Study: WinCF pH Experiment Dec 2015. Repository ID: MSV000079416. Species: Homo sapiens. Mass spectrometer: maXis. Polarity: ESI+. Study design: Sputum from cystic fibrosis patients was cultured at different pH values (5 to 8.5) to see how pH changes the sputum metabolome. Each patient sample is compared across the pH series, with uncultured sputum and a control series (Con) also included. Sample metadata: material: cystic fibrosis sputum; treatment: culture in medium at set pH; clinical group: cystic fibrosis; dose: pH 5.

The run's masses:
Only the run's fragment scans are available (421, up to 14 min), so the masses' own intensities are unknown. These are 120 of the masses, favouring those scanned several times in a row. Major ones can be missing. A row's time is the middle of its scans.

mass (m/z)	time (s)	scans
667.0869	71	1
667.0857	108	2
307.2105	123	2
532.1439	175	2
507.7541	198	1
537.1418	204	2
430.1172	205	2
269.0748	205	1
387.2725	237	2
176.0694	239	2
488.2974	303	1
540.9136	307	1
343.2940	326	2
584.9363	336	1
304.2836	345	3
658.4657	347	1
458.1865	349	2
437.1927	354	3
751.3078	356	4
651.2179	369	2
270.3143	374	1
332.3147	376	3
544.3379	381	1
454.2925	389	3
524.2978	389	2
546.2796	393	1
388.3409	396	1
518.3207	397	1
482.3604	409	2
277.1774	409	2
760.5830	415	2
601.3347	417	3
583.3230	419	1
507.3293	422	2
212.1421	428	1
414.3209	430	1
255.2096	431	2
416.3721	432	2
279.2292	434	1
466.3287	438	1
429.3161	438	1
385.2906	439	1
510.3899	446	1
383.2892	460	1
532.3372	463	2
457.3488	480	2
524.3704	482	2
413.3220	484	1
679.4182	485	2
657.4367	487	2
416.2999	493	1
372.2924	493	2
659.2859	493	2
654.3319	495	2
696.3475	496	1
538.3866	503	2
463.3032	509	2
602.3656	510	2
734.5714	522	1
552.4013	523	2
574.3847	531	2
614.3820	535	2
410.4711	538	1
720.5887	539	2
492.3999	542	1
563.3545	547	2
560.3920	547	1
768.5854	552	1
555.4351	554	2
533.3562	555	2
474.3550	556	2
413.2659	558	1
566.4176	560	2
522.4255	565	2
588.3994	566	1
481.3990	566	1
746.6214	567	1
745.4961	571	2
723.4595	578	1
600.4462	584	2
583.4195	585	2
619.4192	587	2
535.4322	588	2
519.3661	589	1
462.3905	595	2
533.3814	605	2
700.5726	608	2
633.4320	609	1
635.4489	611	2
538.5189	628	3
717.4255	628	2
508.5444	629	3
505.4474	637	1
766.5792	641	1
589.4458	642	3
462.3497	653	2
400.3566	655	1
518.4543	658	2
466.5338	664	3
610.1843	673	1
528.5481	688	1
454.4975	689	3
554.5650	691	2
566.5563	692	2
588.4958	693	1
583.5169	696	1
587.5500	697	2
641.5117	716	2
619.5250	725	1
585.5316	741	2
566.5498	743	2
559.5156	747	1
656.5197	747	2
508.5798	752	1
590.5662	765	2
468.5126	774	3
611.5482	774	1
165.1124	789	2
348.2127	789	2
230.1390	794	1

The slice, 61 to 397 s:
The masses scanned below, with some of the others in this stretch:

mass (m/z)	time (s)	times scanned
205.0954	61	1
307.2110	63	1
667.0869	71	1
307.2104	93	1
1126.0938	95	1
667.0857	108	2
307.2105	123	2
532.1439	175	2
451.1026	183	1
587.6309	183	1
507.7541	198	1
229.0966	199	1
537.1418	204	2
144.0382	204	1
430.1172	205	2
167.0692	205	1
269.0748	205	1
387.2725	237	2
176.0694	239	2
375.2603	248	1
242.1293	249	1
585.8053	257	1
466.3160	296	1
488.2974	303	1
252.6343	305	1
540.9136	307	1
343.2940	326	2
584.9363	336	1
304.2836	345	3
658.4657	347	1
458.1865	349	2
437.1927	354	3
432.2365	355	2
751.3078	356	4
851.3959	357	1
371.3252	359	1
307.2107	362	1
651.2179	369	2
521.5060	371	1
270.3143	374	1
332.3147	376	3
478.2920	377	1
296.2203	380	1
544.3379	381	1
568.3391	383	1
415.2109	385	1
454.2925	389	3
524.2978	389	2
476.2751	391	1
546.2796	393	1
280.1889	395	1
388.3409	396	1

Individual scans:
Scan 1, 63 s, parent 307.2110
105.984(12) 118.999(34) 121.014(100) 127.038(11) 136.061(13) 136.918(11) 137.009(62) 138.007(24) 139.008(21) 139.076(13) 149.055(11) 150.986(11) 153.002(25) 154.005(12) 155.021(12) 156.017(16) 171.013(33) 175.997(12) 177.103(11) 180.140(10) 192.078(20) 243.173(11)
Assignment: No confident match or formula.

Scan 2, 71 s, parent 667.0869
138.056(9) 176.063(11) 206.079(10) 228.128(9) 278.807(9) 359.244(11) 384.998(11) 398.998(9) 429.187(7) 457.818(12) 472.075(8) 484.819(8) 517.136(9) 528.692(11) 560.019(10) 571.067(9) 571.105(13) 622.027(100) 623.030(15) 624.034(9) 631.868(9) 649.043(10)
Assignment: Neutral losses: C2H7N to 622.027.

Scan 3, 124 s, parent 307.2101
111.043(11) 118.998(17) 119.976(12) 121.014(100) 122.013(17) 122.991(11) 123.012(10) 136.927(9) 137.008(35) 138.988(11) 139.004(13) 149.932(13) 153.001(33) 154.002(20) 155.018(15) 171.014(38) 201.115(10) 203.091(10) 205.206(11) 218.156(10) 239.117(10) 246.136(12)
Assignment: Best ion formula, uncertain: C15H31O6+. Some main peaks are unassigned, so the spectrum may be mixed.

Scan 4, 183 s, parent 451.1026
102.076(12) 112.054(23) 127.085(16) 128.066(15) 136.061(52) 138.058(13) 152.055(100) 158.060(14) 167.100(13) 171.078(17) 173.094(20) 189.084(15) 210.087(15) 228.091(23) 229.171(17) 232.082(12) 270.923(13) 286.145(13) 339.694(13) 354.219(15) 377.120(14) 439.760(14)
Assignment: Unknown.

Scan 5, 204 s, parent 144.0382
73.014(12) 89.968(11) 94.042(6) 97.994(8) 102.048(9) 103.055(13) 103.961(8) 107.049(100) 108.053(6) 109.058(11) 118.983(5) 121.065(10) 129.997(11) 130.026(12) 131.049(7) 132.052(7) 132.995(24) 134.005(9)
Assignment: No confident match or formula.

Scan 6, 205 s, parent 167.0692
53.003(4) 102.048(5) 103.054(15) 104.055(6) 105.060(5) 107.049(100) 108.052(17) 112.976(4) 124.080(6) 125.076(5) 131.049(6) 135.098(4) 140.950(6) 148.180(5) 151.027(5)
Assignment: Likely formula C9H10O3 ([M+H]+, ion C9H11O3+).
Peaks: 131.049 = C9H7O+ (2 H2O lost); 107.049 = C7H7O+ (C2H4O2 lost); 103.054 = C8H7+ (CH2O2 + H2O lost); 53.003 = C3HO+ (C6H10O2 lost)
Candidates for C9H10O3 [M+H]+, with the chance of each: 3-(4-hydroxyphenyl)propionic acid, O=C(O)CCc1ccc(O)cc1, p=39%; other, p=61%

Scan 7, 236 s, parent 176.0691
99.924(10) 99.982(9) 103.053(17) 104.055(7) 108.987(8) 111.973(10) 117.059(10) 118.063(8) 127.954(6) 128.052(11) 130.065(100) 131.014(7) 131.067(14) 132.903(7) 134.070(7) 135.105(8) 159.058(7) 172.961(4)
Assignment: Best ion formula, uncertain: C10H10NO2+. The call may need more than this one scan.
Peaks: 130.065 = C9H8N+ (CH2O2 lost); 103.053 = C8H7+ (C2H3NO2 lost)
Candidates for C10H9NO2 [M+H]+, with the chance of each: Indole-3-acetic acid, O=C(O)Cc1c[nH]c2ccccc12, p=38%; other, p=62%

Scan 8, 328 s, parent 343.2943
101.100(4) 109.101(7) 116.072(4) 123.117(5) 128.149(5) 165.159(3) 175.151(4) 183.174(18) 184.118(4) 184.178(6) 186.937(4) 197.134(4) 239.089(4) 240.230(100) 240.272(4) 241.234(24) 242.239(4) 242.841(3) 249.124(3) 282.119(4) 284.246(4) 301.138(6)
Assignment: Ion formula C19H39N2O3+; adduct and structure open. Class: Carboxylic acids and derivatives. A better scan would help confirm this.
Peaks: 240.230 = C15H30NO+ (C4H9NO2 lost); 183.174 = C12H23O+ (C7H16N2O2 lost); 123.117 = C9H15+; 109.101 = C8H13+

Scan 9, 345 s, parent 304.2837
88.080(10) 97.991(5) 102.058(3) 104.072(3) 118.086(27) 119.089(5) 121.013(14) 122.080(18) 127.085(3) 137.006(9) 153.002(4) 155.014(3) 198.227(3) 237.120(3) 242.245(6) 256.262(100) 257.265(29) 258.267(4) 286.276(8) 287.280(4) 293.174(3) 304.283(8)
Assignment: Best ion formula, uncertain: C17H38NO3+. A better scan would help confirm this.
Peaks: 304.283 = precursor; 256.262 = C16H34NO+ (CH4O2 lost); 242.245 = C15H32NO+ (C2H6O2 lost); 122.080 = C4H12NO3+ (C13H26 lost); 118.086 = C5H12NO2+ (C12H26O lost)

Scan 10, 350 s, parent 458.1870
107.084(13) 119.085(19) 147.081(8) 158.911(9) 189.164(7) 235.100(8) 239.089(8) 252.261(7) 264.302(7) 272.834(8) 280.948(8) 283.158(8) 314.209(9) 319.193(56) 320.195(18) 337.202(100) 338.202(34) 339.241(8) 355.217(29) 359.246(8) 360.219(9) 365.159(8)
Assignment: Small ions: 119.085 C9H11+.

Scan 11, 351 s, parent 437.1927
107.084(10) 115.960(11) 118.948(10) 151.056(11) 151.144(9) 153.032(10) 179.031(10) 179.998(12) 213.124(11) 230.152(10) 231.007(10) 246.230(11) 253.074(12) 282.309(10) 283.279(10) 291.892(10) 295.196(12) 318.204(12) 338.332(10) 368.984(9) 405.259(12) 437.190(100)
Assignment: Best ion formula, uncertain: C24H30NaO6+. Another ion of the same compound would help confirm this.

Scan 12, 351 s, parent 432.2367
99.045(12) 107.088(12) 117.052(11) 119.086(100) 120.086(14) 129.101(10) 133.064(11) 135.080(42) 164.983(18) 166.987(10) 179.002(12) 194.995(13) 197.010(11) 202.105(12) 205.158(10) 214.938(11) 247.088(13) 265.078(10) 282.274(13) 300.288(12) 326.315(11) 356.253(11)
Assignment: Best ion formula, uncertain: C24H34NO6+.

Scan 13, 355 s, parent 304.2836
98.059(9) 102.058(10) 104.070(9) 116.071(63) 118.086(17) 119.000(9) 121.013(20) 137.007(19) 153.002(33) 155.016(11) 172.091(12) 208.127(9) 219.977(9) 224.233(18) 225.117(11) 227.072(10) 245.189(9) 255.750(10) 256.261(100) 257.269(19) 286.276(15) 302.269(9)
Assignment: Ion formula C17H38NO3+; adduct and structure open.
Peaks: 256.261 = C16H34NO+ (CH4O2 lost); 118.086 = C5H12NO2+ (C12H26O lost); 116.071 = C5H10NO2+; 104.070 = C4H10NO2+; 98.059 = C5H8NO+

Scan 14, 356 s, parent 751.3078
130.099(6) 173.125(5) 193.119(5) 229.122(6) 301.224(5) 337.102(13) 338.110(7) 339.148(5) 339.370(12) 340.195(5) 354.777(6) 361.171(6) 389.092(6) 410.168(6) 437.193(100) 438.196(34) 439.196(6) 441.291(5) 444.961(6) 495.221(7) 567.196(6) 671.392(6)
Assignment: Unassigned.

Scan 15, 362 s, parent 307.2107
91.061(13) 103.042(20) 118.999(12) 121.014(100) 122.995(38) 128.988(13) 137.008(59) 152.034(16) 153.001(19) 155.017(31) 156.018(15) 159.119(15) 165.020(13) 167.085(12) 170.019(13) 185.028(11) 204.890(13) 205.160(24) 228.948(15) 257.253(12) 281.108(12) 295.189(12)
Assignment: No annotation.

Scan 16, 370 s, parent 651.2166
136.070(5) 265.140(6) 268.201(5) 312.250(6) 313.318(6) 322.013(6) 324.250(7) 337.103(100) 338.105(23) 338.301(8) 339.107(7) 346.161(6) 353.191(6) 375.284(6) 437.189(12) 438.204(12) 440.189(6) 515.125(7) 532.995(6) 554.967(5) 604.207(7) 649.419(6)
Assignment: Best ion formula, uncertain: C36H36NaO10+.
Peaks: 438.204 = C26H30O6+•; 337.103 = C18H18NaO5+; 265.140 = C13H22NaO4+

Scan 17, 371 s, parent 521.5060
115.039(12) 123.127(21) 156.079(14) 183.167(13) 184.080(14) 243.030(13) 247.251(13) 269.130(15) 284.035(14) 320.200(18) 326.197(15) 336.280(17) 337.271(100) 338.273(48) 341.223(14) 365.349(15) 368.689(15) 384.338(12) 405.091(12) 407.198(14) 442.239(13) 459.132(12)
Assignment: Small ions: 115.039 C5H7O3+.

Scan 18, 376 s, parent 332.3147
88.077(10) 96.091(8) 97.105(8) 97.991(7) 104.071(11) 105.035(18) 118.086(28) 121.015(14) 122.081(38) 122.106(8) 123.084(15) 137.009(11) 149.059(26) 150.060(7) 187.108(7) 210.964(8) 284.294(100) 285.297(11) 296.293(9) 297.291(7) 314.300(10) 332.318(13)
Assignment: Best ion formula, uncertain: C19H42NO3+.
Peaks: 332.318 = precursor; 296.293 = C19H38NO+ (2 H2O lost); 284.294 = C18H38NO+ (CH4O2 lost); 122.081 = C4H12NO3+; 118.086 = C5H12NO2+; 104.071 = C4H10NO2+

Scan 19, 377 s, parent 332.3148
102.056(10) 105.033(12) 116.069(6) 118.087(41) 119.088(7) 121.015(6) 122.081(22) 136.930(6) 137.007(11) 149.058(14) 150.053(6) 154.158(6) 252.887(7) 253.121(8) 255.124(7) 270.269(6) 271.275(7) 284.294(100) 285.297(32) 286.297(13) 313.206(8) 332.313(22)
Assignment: Small ions: 122.081 C4H12NO3+, 116.069 C5H10NO2+, 102.056 C4H8NO2+.

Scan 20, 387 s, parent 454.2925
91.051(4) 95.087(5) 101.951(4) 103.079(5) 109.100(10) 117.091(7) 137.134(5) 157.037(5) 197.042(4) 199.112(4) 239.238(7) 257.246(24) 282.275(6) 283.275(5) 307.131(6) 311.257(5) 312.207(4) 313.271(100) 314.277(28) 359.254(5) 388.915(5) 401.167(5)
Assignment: lysophosphatidylethanolamine; LPE 16:0; C21H44NO7P; [M+H]+.
Peaks: 313.271 = C19H37O3+ (C2H8NO4P lost); 311.257 = C19H35O3+; 257.246 = C16H33O2+ (C5H12NO5P lost); 199.112 = C14H15O+; 117.091 = C6H13O2+; 109.100 = C8H13+

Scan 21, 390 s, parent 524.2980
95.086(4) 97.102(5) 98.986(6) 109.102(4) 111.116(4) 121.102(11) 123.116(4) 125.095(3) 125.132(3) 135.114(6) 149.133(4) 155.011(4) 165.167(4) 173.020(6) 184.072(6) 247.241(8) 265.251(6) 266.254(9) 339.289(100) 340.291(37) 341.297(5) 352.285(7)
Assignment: Ion formula C24H47NO9P+; adduct and structure open. Class: Glycerophospholipids.
Peaks: 352.285 = C21H38NO3+ (C3H9O6P lost); 339.289 = C21H39O3+ (C3H8NO6P lost); 265.251 = C18H33O+; 247.241 = C18H31+; 184.072 = C5H15NO4P+; 173.020 = C3H10O6P+; 149.133 = C11H17+; 123.116 = C9H15+; 121.102 = C9H13+; 95.086 = C7H11+

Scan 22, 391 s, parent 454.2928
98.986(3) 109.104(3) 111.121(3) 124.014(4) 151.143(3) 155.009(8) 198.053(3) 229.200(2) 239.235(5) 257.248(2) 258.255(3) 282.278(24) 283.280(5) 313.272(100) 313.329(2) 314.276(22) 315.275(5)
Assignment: Level 3: LPE 16:0 | C21H44NO7P | [M+H]+.
Peaks: 313.272 = C19H37O3+ (C2H8NO4P lost); 282.278 = C18H36NO+ (C3H9O6P lost); 239.235 = C16H31O+; 155.009 = C3H8O5P+

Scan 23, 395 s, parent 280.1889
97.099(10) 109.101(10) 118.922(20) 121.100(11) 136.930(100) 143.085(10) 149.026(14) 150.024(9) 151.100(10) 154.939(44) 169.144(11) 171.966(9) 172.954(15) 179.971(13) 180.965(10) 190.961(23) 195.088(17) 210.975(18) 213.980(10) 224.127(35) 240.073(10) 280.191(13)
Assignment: Likely formula C16H25NO3 ([M+H]+, ion C16H26NO3+). Some main peaks are unassigned, so the spectrum may be mixed.

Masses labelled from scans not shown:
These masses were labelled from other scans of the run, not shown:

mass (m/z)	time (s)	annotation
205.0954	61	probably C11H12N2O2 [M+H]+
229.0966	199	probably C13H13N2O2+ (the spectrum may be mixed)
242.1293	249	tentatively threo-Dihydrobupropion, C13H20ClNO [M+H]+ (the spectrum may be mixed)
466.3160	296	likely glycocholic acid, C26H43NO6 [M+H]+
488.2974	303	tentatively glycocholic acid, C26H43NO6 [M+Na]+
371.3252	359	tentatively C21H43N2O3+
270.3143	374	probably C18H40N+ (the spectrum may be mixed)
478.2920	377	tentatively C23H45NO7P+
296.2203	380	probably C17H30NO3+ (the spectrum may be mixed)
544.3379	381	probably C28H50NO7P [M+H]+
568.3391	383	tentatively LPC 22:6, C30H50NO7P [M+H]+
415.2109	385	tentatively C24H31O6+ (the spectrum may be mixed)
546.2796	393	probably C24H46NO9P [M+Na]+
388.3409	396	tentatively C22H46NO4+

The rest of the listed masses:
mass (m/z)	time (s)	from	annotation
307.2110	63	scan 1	unknown
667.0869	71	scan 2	unknown
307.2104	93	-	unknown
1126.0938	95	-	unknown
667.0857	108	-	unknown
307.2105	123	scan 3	tentatively C15H31O6+ (the spectrum may be mixed)
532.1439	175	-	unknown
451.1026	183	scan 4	unknown
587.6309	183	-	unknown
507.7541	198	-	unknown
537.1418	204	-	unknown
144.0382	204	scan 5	unknown
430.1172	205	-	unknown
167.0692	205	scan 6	probably C9H10O3 [M+H]+
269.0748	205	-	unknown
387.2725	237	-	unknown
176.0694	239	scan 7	tentatively C10H10NO2+
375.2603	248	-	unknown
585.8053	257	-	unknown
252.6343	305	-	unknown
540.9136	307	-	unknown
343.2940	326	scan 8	probably C19H39N2O3+
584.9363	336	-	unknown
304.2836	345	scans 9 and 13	tentatively C17H38NO3+
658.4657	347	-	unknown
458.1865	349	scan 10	unknown
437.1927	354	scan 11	tentatively C24H30NaO6+
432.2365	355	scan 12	tentatively C24H34NO6+
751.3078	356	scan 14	unknown
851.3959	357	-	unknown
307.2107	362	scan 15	unknown
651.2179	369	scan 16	tentatively C36H36NaO10+
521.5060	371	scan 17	unknown
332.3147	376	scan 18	tentatively C19H42NO3+
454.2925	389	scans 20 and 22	LPE 16:0, C21H44NO7P [M+H]+
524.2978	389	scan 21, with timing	probably [M+H]+ of the molecule that gives 546.2796 (C24H46NO9P)
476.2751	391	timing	probably [M+Na]+ of the molecule that gives 454.2925 (LPE 16:0)
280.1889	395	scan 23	probably C16H25NO3 [M+H]+ (the spectrum may be mixed)

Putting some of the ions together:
- At 389 s, 2 masses probably come from one molecule, LPE 16:0 (C21H44NO7P): 454.2925 [M+H]+ and 476.2751 [M+Na]+.
- At 393 s, 2 masses probably come from one molecule, C24H46NO9P: 546.2796 [M+Na]+ and 524.2978 [M+H]+.